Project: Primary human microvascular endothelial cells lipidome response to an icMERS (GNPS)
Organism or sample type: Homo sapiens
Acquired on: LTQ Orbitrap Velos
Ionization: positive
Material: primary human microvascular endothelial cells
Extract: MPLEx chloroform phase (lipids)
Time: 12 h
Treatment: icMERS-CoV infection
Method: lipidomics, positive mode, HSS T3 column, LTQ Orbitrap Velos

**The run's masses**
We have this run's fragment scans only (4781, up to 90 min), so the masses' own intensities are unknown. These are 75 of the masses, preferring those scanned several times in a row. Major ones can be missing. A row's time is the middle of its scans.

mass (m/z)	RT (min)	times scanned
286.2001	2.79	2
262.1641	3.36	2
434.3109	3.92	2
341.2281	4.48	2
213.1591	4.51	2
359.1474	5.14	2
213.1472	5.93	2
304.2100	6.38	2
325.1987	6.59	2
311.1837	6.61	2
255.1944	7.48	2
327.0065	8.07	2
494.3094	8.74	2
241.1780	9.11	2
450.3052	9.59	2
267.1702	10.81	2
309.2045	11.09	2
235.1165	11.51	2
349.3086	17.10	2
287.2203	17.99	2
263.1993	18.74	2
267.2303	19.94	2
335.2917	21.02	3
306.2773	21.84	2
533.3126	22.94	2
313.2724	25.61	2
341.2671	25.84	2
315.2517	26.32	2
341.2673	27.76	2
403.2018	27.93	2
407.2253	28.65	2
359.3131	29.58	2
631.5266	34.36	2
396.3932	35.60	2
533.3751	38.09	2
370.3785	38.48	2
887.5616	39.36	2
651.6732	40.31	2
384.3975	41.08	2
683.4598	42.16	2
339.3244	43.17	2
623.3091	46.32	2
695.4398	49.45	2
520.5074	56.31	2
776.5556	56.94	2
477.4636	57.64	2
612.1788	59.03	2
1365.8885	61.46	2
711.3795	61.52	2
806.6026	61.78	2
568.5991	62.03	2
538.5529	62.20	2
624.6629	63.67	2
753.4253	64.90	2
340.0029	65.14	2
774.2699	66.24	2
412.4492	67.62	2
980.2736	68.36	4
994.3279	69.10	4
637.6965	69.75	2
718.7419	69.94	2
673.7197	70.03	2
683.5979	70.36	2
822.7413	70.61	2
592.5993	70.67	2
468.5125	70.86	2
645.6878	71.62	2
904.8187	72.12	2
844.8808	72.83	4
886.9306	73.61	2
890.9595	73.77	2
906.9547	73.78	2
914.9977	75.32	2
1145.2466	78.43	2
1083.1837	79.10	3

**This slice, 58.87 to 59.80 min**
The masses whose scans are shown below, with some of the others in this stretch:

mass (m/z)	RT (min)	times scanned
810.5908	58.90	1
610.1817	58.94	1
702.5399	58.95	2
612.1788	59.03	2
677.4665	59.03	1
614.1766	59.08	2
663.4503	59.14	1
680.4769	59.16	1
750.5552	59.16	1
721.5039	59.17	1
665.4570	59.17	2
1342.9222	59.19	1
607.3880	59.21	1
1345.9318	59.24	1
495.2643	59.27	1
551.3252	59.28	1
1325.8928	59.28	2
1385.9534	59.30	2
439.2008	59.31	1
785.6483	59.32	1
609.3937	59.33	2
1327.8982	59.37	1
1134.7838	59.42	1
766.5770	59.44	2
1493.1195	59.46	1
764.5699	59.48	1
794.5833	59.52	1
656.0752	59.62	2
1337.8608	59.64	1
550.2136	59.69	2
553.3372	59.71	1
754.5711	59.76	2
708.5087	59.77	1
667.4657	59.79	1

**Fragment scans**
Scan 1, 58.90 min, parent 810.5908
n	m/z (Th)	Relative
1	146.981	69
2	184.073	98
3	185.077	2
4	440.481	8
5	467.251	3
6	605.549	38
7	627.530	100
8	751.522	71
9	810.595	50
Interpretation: Ion formula probably C44H86NNaO8P+. This scan alone may not settle the call. Estimated probability 0.80.
Peak formulas, by exact mass:
- 810.595: precursor
- 751.522: C41H77NaO8P+
- 440.481: C29H62NO+
- 146.981: C2H5NaO4P+

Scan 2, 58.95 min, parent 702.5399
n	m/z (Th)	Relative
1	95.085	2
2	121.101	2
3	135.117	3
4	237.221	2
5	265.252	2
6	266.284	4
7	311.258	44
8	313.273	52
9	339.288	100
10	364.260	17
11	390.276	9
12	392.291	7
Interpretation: Ion C39H77NO7P+, likely [M+H]+ of C39H76NO7P; structure open. Estimated probability 0.98. Likely class: Glycerophospholipids.
Peak formulas, by exact mass:
- 392.291: C20H43NO4P+
- 390.276: C20H41NO4P+
- 364.260: C18H39NO4P+
- 339.288: C21H39O3+
- 313.273: C19H37O3+
- 311.258: C19H35O3+

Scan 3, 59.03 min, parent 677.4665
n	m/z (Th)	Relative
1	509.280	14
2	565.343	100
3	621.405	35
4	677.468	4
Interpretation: Ion formula probably C43H66O4P+. Estimated probability 0.52.
Peak formulas, by exact mass:
- 677.468: precursor
- 621.405: C39H58O4P+
- 565.343: C35H50O4P+
- 509.280: C31H42O4P+

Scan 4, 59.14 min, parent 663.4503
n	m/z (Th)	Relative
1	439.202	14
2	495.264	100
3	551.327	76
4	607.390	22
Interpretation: Likely Tris(2,4-di-tert-butylphenyl)phosphate, CC(C)(C)c1ccc(OP(=O)(Oc2ccc(C(C)(C)C)cc2C(C)(C)C)Oc2ccc(C(C)(C)C)cc2C(C)(C)C)c(C(C)(C)C)c1 or a close isomer (C42H63O4P, [M+H]+). Estimated probability 0.75. Likely class: Organic phosphoric acids and derivatives.
Peak formulas, by exact mass:
- 607.390: C38H56O4P+
- 551.327: C34H48O4P+
- 495.264: C30H40O4P+
- 439.202: C26H32O4P+
Ranked candidates for C42H63O4P [M+H]+:
- Tris(2,4-di-tert-butylphenyl)phosphate, CC(C)(C)c1ccc(OP(=O)(Oc2ccc(C(C)(C)C)cc2C(C)(C)C)Oc2ccc(C(C)(C)C)cc2C(C)(C)C)c(C(C)(C)C)c1: 0.40
- tris(3,5-ditert-butylphenyl) phosphate, CC(C)(C)c1cc(OP(=O)(Oc2cc(C(C)(C)C)cc(C(C)(C)C)c2)Oc2cc(C(C)(C)C)cc(C(C)(C)C)c2)cc(C(C)(C)C)c1: 0.04
- other: 0.56

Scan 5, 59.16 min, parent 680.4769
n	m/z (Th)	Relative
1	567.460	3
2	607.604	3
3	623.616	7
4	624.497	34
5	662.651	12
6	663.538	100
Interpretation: Composition C42H67NO4P+; not identified further. This ion alone may not settle the call. Much of the strong signal is not assigned to this ion.

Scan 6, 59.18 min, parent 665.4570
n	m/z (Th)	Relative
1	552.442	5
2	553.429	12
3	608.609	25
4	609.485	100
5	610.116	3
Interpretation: Composition C42H64O4P+; not identified further. The selected precursor is its M+2 isotope peak.

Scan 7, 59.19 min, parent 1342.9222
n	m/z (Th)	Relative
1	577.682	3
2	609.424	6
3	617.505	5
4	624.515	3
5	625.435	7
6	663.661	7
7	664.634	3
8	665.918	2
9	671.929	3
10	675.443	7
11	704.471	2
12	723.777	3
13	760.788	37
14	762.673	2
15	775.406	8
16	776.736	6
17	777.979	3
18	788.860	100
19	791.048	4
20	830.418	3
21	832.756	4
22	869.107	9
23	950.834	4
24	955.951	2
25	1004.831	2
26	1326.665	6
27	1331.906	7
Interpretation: Composition C84H130NO8P2+; not identified further. This ion alone may not settle the call. Much of the strong signal is not assigned to this ion.

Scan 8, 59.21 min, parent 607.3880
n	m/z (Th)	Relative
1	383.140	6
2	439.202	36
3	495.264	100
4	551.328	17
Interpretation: Ion C38H56O4P+, likely [M+H]+ of C38H55O4P; structure open. Estimated probability 0.88.
Peak formulas, by exact mass:
- 551.328: C34H48O4P+
- 495.264: C30H40O4P+
- 439.202: C26H32O4P+
- 383.140: C22H24O4P+
Ranked candidates for C38H55O4P [M+H]+:
- CC(C)(C)c1ccc(OP(=O)(Oc2ccc(C(C)(C)C)cc2C(C)(C)C)Oc2ccc(C(C)(C)C)cc2C(C)(C)C)cc1 (in silico): 0.16
- (2-tert-butylphenyl) bis(2,4-ditert-butylphenyl) phosphate, CC(C)(C)c1ccc(OP(=O)(Oc2ccccc2C(C)(C)C)Oc2ccc(C(C)(C)C)cc2C(C)(C)C)c(C(C)(C)C)c1: 0.04
- other: 0.80

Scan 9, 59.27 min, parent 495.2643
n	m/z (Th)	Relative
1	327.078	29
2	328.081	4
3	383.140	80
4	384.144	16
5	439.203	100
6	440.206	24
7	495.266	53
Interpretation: Composition C30H40O4P+; not identified further. Estimated probability 1.00. Likely class: Organic phosphoric acids and derivatives.
Peak formulas, by exact mass:
- 495.266: precursor
- 439.203: C26H32O4P+
- 383.140: C22H24O4P+
- 327.078: C18H16O4P+

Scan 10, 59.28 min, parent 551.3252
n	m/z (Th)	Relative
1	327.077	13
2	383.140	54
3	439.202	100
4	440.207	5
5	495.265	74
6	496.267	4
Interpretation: Tentatively bis(2,4-ditert-butylphenyl) phenyl phosphate, CC(C)(C)c1ccc(OP(=O)(Oc2ccccc2)Oc2ccc(C(C)(C)C)cc2C(C)(C)C)c(C(C)(C)C)c1 (C34H47O4P, [M+H]+). Estimated probability 0.55. Likely class: Organic phosphoric acids and derivatives.
Peak formulas, by exact mass:
- 495.265: C30H40O4P+
- 439.202: C26H32O4P+
- 383.140: C22H24O4P+
- 327.077: C18H16O4P+
Ranked candidates for C34H47O4P [M+H]+:
- bis(2,4-ditert-butylphenyl) phenyl phosphate, CC(C)(C)c1ccc(OP(=O)(Oc2ccccc2)Oc2ccc(C(C)(C)C)cc2C(C)(C)C)c(C(C)(C)C)c1: 0.55
- other: 0.45

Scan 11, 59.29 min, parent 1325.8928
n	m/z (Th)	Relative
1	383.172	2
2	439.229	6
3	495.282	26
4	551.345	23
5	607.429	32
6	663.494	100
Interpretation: Ion formula probably C84H127O8P2+. This ion alone may not settle the call. Much of the strong signal is not assigned to this ion.

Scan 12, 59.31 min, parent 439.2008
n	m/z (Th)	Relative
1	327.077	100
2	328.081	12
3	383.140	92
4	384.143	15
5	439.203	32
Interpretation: Ion C26H32O4P+, likely [M+H]+ of C26H31O4P; structure open. Estimated probability 0.78.
Peak formulas, by exact mass:
- 439.203: precursor
- 383.140: C22H24O4P+
- 327.077: C18H16O4P+

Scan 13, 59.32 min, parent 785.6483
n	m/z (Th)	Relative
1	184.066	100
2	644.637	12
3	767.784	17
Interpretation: Composition C45H90N2O6P+; not identified further. This scan alone may not settle the call.

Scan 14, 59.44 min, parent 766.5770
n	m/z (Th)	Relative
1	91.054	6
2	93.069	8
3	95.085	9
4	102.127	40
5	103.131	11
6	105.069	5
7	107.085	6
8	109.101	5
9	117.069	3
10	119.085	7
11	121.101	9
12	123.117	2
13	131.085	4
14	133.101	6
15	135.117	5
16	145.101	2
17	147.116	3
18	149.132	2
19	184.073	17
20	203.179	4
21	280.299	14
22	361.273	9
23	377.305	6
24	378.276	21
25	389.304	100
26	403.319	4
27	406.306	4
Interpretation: By mass alone: 133.101 C10H13+, 121.101 C9H13+, 119.085 C9H11+, 107.085 C8H11+, 102.127 C6H16N+, 95.085 C7H11+, 93.069 C7H9+, 91.054 C7H7+. No confident formula. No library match.

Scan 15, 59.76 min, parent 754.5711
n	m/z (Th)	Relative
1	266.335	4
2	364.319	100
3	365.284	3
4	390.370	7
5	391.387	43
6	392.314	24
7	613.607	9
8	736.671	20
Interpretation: Composition C43H81NO7P+; not identified further. Estimated probability 0.98. Likely class: Glycerophospholipids. This scan alone may not settle the call.
Peak formulas, by exact mass:
- 392.314: C24H42NO3+
- 390.370: C26H48NO+
- 364.319: C23H42NO2+

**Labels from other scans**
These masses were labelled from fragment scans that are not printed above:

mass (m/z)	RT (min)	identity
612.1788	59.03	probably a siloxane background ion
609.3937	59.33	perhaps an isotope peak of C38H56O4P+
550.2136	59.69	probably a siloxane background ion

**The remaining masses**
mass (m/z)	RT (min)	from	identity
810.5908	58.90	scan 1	tentatively C44H86NNaO8P+
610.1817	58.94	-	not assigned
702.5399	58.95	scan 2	probably C39H76NO7P [M+H]+
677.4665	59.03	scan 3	tentatively C43H66O4P+
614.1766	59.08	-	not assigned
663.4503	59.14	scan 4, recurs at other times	likely Tris(2,4-di-tert-butylphenyl)phosphate or an isomer, C42H63O4P [M+H]+, usually a lab contaminant (perhaps background, or a peak's tail)
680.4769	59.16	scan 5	probably C42H67NO4P+ (the spectrum may be mixed)
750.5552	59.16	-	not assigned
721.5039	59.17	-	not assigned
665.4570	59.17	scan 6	perhaps an isotope peak of C42H64O4P+
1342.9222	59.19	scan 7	probably C84H130NO8P2+ (the spectrum may be mixed)
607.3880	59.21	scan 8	probably C38H55O4P [M+H]+
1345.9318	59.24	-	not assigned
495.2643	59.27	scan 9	C30H40O4P+
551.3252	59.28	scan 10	tentatively bis(2,4-ditert-butylphenyl) phenyl phosphate, C34H47O4P [M+H]+, usually a lab contaminant
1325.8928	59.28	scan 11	tentatively C84H127O8P2+ (the spectrum may be mixed)
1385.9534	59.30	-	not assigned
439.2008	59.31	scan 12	probably C26H31O4P [M+H]+
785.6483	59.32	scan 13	probably C45H90N2O6P+
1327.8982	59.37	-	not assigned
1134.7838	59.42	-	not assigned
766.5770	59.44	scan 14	not assigned
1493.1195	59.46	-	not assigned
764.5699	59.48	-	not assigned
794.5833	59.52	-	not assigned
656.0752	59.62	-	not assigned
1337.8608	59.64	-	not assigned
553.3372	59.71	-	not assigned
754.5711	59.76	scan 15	probably C43H81NO7P+
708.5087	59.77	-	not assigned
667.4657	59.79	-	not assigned